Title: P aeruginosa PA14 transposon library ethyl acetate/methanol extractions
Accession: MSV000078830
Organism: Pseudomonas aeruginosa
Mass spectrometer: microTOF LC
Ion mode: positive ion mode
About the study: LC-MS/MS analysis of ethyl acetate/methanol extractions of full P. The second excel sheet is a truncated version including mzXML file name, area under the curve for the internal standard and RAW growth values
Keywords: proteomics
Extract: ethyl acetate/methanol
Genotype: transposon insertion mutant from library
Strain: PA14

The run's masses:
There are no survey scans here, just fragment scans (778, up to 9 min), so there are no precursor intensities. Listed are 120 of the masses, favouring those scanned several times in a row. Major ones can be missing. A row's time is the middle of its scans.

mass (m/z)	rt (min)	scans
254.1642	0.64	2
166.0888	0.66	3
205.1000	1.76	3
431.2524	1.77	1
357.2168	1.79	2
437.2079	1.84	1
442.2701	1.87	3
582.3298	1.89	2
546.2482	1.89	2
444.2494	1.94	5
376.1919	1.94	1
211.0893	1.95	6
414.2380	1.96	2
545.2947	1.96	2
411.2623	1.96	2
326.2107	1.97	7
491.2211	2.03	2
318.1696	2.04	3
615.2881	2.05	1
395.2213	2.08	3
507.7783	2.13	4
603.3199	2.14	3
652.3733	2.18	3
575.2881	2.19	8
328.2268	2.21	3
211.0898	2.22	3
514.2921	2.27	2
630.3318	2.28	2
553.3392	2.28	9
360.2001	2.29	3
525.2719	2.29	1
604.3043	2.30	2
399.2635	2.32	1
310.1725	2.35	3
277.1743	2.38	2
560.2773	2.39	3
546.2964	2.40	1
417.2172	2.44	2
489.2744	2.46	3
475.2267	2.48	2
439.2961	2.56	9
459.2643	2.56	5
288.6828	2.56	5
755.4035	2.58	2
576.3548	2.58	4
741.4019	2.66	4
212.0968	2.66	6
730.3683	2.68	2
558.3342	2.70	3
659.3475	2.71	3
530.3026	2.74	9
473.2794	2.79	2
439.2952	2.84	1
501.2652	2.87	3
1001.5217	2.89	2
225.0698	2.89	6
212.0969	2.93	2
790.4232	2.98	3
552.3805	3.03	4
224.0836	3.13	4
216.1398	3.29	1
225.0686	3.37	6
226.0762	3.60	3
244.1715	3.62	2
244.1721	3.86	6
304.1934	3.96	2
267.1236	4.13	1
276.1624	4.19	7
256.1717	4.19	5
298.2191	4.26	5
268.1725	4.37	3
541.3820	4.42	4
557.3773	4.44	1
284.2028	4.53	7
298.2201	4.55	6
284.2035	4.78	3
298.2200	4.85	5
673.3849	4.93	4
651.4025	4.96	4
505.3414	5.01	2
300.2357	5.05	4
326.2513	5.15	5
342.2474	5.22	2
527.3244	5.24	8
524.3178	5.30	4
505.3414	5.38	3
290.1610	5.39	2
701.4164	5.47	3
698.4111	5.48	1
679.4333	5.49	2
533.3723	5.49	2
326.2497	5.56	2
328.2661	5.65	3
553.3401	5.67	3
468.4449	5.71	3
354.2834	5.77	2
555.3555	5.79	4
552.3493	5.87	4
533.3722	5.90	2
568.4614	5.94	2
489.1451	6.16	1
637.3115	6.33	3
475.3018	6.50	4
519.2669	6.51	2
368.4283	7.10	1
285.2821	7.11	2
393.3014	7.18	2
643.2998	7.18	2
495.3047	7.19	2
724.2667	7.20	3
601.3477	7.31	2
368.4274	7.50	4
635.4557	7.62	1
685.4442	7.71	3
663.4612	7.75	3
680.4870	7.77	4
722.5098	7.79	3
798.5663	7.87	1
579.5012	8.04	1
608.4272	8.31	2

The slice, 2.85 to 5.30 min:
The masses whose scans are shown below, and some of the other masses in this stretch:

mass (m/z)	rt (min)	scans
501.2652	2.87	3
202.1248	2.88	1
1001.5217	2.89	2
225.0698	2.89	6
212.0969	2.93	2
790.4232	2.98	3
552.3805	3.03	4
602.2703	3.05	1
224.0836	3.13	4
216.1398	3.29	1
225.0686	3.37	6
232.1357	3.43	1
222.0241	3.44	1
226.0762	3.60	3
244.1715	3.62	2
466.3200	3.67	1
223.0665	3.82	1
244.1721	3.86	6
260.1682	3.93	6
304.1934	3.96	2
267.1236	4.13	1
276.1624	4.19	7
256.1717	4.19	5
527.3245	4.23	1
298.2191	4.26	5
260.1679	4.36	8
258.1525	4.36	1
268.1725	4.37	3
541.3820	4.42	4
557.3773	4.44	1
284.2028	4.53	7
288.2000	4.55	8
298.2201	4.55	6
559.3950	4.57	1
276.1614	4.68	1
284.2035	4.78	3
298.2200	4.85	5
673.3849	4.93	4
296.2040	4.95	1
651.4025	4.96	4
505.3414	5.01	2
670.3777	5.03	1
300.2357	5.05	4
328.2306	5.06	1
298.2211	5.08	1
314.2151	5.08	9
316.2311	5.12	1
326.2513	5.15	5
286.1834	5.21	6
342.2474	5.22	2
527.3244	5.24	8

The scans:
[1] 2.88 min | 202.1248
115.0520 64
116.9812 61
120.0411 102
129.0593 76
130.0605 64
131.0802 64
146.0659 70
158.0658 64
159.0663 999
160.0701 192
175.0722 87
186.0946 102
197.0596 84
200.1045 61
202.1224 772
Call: Likely formula C13H15NO ([M+H]+, ion C13H16NO+). Estimated probability 0.82.
Candidates for C13H15NO [M+H]+, with the chance of each: 2-butyl-1H-quinolin-4-one, CCCCc1cc(=O)c2ccccc2[nH]1 0.32; 2-(2-methylpropyl)-1H-quinolin-4-one, CC(C)Cc1cc(=O)c2ccccc2[nH]1 0.06; something else 0.62

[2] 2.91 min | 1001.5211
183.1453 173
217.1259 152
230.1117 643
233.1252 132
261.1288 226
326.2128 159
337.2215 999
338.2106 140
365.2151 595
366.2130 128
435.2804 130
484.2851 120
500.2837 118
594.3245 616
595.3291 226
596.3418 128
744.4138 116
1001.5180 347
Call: Likely formula C50H68N10O12 ([M+H]+, ion C50H69N10O12+). This scan alone may not settle the call. Estimated probability 0.92.
Candidates for C50H68N10O12 [M+H]+, with the chance of each: CCC(C)C(NC(=O)C1CCCN1C(=O)CNC(=O)C1CCCN1C(=O)C(Cc1ccccc1)NC(=O)C1CCCN1C(=O)C(N)Cc1ccc(O)cc1)C(=O)N1CCCC1C(=O)NC(CC(N)=O)C(=O)O 0.43; something else 0.57

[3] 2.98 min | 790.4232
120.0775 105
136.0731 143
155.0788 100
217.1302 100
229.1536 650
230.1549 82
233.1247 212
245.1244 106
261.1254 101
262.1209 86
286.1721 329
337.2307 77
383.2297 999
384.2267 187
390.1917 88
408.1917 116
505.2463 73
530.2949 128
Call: [M+H]+ of C41H55N7O9; a weak lead is CCC(C)C(NC(=O)C1CCCN1C(=O)CNC(=O)C1CCCN1C(=O)C(Cc1ccccc1)NC(=O)C1CCCN1C(=O)C(N)Cc1ccc(O)cc1)C(=O)O or something close to it. Estimated probability 0.67.
Peaks: 286.1721: C8H24N5O6+; 245.1244: C9H17N4O4+; 233.1247: C8H17N4O4+; 229.1536: C11H21N2O3+; 217.1302: C8H17N4O3+; 120.0775: C3H10N3O2+

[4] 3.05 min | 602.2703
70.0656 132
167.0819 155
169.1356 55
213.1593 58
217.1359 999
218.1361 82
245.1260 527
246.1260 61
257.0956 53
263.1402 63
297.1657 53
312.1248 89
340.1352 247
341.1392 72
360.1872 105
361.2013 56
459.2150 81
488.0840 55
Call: Likely formula C29H39N5O7S ([M+H]+, ion C29H40N5O7S+). This scan alone may not settle the call. Estimated probability 0.72.
Peaks: 213.1593: C11H21N2O2+; 167.0819: C8H11N2O2+; 70.0656: C4H8N+
Candidates for C29H39N5O7S [M+H]+, with the chance of each: CSCCC(NC(=O)C1CCC(=O)N1)C(=O)N1CCCC1C(=O)NC(Cc1ccccc1)C(=O)N1CCCC1C(=O)O (in silico) 0.16; something else 0.84

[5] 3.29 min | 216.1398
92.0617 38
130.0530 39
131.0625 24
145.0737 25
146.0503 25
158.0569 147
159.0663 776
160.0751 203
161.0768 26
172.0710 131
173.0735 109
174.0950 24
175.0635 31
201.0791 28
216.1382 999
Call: [M+H]+ of C14H17NO; a weak lead is 4-pentyl-1H-quinolin-2-one, CCCCCc1cc(=O)[nH]c2ccccc12 or something close to it. This scan alone may not settle the call. Estimated probability 0.52.
Peaks: 216.1382: C14H18NO+ (precursor); 160.0751: C10H10NO+ (loss of C4H8)

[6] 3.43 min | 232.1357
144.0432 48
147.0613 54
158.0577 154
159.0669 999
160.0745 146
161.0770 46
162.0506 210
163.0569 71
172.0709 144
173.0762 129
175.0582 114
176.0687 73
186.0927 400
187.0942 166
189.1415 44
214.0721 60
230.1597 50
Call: Likely formula C14H17NO2 ([M+H]+, ion C14H18NO2+). This scan alone may not settle the call. Estimated probability 0.82.
Peaks: 186.0927: C12H12NO+ (loss of C2H6O); 176.0687: C10H10NO2+ (loss of C4H8); 160.0745: C10H10NO+ (loss of C4H8O); 144.0432: C9H6NO+ (loss of C5H12O)
Candidates for C14H17NO2 [M+H]+, with the chance of each: 1-hydroxy-2-pentylquinolin-4-one, CCCCCc1cc(=O)c2ccccc2n1O 0.46; something else 0.54

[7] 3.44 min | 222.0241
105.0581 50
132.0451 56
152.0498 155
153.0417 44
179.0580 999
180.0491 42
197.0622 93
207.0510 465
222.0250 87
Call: Tentative composition C10H8NO3S+. This scan alone may not settle the call. Some main peaks are unassigned, so the spectrum may be mixed.

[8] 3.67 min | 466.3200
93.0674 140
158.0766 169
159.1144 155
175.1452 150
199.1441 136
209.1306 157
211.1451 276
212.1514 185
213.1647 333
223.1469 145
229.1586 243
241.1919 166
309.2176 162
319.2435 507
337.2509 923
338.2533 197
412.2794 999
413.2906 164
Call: Likely formula C26H40O6 ([M+NH4]+, ion C26H44NO6+). Estimated probability 0.73. Likely class: Steroids and steroid derivatives.
Peaks: 413.2906: C23H41O6+ (loss of C3H3N); 337.2509: C24H33O+; 319.2435: C24H31+; 229.1586: C16H21O+; 223.1469: C17H19+; 213.1647: C16H21+; 209.1306: C16H17+

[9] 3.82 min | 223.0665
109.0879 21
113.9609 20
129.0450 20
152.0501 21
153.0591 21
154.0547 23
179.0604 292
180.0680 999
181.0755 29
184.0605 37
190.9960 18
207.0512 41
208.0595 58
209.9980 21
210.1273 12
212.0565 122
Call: Likely calcium adduct ion: CaC10H15O3+. Estimated probability 0.88.

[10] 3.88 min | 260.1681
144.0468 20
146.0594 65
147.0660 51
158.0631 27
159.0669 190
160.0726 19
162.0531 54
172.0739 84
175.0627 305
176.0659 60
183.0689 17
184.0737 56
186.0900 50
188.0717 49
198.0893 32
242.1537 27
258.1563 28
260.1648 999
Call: Likely calcium adduct ion: CaC15H26N+. Estimated probability 0.53.

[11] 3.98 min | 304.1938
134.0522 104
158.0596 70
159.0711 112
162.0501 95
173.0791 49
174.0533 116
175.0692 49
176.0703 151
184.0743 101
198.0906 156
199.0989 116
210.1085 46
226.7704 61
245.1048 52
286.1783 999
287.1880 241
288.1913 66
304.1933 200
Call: Tentative composition C18H26NO3+. This scan alone may not settle the call. Estimated probability 0.86.
Peaks: 304.1933: C18H26NO3+ (precursor); 286.1783: C18H24NO2+ (loss of H2O); 176.0703: C10H10NO2+; 174.0533: C10H8NO2+; 158.0596: C10H8NO+

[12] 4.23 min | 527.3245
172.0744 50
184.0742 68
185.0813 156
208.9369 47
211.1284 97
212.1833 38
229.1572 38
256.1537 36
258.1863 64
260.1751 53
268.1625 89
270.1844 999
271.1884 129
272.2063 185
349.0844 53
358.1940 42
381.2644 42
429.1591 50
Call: [M+Na]+ of C26H48O9; a weak lead is Rha-C10-C10, CCCCCCCC(CC(=O)O)OC(=O)CC(CCCCCCC)OC1OC(C)C(O)C(O)C1O or something close to it. Estimated probability 0.56.
Peaks: 211.1284: C10H20NaO3+; 185.0813: C9H13O4+

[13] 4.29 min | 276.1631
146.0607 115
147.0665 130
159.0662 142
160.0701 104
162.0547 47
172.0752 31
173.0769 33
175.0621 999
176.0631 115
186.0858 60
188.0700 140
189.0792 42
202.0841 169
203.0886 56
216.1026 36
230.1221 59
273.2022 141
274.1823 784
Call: Likely formula C16H21NO3 ([M+H]+, ion C16H22NO3+). This scan alone may not settle the call. Estimated probability 0.83.
Peaks: 202.0841: C12H12NO2+ (loss of C4H10O); 188.0700: C11H10NO2+ (loss of C5H12O); 162.0547: C9H8NO2+; 146.0607: C9H8NO+
Candidates, with the chance of each: 2-heptyl-1,3-dihydroxyquinolin-4-one, CCCCCCCc1c(O)c(=O)c2ccccc2n1O as [M+H]+ 0.13; 1-hydroxy-2-(7-hydroxyheptyl)quinolin-1-ium-4-ol, OCCCCCCCc1cc(O)c2ccccc2[n+]1O as [M+H]+ 0.10; 3-hydroxy-2-(7-hydroxyheptyl)-1H-quinolin-4-one, OCCCCCCCc1nc2ccccc2c(O)c1O as [M+H]+ (in silico) 0.09; something else 0.68

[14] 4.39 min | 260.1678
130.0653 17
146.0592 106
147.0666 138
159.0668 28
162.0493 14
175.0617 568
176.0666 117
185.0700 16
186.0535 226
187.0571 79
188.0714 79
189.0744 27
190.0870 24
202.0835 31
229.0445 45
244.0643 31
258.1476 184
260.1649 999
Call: Tentatively 2-heptyl-3-hydroxy-4(1H)-Quinolone, CCCCCCCc1nc2ccccc2c(O)c1O (C16H21NO2, [M+H]+). Estimated probability 0.50.
Peaks: 260.1649: C16H22NO2+ (precursor); 190.0870: C11H12NO2+ (loss of C5H10); 188.0714: C11H10NO2+ (loss of C5H12); 146.0592: C9H8NO+
Candidates for C16H21NO2 [M+H]+, with the chance of each: 2-heptyl-3-hydroxy-4(1H)-Quinolone, CCCCCCCc1nc2ccccc2c(O)c1O 0.50; something else 0.50

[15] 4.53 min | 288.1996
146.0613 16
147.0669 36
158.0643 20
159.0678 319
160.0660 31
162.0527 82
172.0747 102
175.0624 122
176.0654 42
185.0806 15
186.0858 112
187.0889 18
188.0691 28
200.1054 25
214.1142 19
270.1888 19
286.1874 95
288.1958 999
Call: The ion is C18H26NO2+. Estimated probability 0.94. Likely class: Quinolines and derivatives. This scan alone may not settle the call.
Peaks: 288.1958: C18H26NO2+ (precursor); 200.1054: C13H14NO+ (loss of C5H12O); 188.0691: C11H10NO2+; 172.0747: C11H10NO+; 146.0613: C9H8NO+

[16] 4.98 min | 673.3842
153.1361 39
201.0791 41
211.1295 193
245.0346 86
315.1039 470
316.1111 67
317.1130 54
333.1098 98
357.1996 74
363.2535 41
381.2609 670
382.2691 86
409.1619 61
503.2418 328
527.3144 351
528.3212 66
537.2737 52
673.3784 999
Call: [M+Na]+ of C32H58O13; a weak lead is Rha-Rha-C10-C10, CCCCCCCC(CC(=O)O)OC(=O)CC(CCCCCCC)OC1OC(C)C(O)C(O)C1OC1OC(C)C(O)C(O)C1O or something close to it. Estimated probability 0.63. Likely class: Fatty Acyls.
Peaks: 673.3784: C32H58NaO13+ (precursor); 527.3144: C26H48NaO9+; 503.2418: C22H40NaO11+; 211.1295: C10H20NaO3+

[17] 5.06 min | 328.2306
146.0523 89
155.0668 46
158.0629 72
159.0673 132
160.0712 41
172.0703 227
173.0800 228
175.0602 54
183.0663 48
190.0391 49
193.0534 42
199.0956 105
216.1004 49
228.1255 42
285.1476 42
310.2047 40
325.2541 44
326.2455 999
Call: Tentative composition C21H30NO2+. This scan alone may not settle the call. Some main peaks are unassigned, so the spectrum may be mixed.

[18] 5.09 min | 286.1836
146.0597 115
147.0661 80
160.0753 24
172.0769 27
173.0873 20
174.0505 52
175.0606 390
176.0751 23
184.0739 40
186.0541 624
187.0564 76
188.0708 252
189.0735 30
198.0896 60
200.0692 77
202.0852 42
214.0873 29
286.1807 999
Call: Likely calcium adduct ion: CaC15H29NNa+. Estimated probability 0.79.

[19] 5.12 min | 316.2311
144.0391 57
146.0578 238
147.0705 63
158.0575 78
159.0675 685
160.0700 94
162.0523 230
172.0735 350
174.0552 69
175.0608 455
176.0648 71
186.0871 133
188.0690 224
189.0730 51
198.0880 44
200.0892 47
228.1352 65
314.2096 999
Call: Tentative composition C20H30NO2+.

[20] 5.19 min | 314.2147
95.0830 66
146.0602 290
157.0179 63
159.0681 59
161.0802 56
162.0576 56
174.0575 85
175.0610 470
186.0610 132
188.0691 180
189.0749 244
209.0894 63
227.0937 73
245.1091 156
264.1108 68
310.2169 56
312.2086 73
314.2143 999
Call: Tentative composition C20H28NO2+. This scan alone may not settle the call.

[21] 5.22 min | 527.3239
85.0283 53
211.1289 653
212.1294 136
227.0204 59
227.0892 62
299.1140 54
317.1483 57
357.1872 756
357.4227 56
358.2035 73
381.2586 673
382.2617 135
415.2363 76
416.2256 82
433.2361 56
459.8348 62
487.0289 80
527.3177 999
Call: [M+Na]+ of C26H48O9; a weak lead is Rha-C10-C10, CCCCCCCC(CC(=O)O)OC(=O)CC(CCCCCCC)OC1OC(C)C(O)C(O)C1O or something close to it. Estimated probability 0.58.
Peaks: 527.3177: C26H48NaO9+ (precursor); 433.2361: C19H38NaO9+ (loss of C7H10); 415.2363: C21H35O8+; 381.2586: C20H38NaO5+; 211.1289: C10H20NaO3+; 85.0283: C4H5O2+
Candidates for C26H48O9 [M+Na]+, with the chance of each: Rha-C10-C10, CCCCCCCC(CC(=O)O)OC(=O)CC(CCCCCCC)OC1OC(C)C(O)C(O)C1O 0.45; something else 0.55

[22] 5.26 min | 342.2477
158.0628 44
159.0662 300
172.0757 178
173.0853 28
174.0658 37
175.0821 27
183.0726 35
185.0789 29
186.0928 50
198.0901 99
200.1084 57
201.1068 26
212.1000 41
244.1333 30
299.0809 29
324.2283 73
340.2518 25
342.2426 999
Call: Tentative composition C22H32NO2+. This scan alone may not settle the call. Estimated probability 0.89.
Peaks: 342.2426: C22H32NO2+ (precursor); 324.2283: C22H30NO+ (loss of H2O); 244.1333: C15H18NO2+ (loss of C7H14); 200.1084: C13H14NO+; 198.0901: C13H12NO+; 186.0928: C12H12NO+; 172.0757: C11H10NO+

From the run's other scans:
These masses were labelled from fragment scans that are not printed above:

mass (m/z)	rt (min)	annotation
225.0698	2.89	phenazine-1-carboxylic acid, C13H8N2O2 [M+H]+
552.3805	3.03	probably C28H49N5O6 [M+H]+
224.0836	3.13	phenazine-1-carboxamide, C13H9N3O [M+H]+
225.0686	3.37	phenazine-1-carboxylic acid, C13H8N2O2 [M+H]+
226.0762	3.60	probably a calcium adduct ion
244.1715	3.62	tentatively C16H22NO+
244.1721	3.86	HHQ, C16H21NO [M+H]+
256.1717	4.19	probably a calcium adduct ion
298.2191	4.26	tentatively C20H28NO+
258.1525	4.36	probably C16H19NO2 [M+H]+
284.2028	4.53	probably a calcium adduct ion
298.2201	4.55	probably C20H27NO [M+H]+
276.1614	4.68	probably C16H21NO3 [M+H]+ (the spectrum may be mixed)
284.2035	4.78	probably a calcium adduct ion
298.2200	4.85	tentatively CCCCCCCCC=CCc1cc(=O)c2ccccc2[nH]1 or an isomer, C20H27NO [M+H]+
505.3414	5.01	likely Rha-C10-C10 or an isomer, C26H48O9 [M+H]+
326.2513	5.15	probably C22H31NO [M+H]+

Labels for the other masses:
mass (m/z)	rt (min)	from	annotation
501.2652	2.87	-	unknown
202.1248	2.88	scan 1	probably C13H15NO [M+H]+
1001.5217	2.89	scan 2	probably C50H68N10O12 [M+H]+
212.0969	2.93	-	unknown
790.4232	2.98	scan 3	tentatively CCC(C)C(NC(=O)C1CCCN1C(=O)CNC(=O)C1CCCN1C(=O)C(Cc1ccccc1)NC(=O)C1CCCN1C(=O)C(N)Cc1ccc(O)cc1)C(=O)O or an isomer, C41H55N7O9 [M+H]+
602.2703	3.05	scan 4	probably C29H39N5O7S [M+H]+
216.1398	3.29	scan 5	tentatively 4-pentyl-1H-quinolin-2-one or an isomer, C14H17NO [M+H]+
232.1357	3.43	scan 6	probably C14H17NO2 [M+H]+
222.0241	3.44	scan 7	tentatively C10H8NO3S+ (the spectrum may be mixed)
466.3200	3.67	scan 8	probably C26H40O6 [M+NH4]+
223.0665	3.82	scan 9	probably a calcium adduct ion
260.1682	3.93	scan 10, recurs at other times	probably a calcium adduct ion (perhaps background, or a peak's tail)
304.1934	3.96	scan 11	tentatively C18H26NO3+
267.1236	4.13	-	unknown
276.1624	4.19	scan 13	probably C16H21NO3 [M+H]+
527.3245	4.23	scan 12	tentatively Rha-C10-C10 or an isomer, C26H48O9 [M+Na]+
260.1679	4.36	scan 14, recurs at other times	tentatively 2-heptyl-3-hydroxy-4(1H)-Quinolone, C16H21NO2 [M+H]+ (perhaps background, or a peak's tail)
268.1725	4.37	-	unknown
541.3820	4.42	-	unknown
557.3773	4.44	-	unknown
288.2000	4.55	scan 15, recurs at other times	probably C18H26NO2+ (perhaps background, or a peak's tail)
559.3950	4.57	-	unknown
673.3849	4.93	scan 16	tentatively Rha-Rha-C10-C10 or an isomer, C32H58O13 [M+Na]+
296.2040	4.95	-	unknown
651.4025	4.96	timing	probably [M+H]+ of the molecule that gives 673.3849 (tentatively Rha-Rha-C10-C10 or an isomer)
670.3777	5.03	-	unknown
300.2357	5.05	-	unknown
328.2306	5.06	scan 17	tentatively C21H30NO2+ (the spectrum may be mixed)
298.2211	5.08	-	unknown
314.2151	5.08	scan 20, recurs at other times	tentatively C20H28NO2+ (perhaps background, or a peak's tail)
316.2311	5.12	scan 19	tentatively C20H30NO2+
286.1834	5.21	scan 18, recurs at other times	probably a calcium adduct ion (perhaps background, or a peak's tail)
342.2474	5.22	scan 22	tentatively C22H32NO2+
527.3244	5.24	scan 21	tentatively Rha-C10-C10 or an isomer, C26H48O9 [M+Na]+

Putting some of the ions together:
- At 4.93 min, 2 masses probably come from one molecule, tentatively Rha-Rha-C10-C10 or an isomer (C32H58O13): 673.3849 [M+Na]+ and 651.4025 [M+H]+.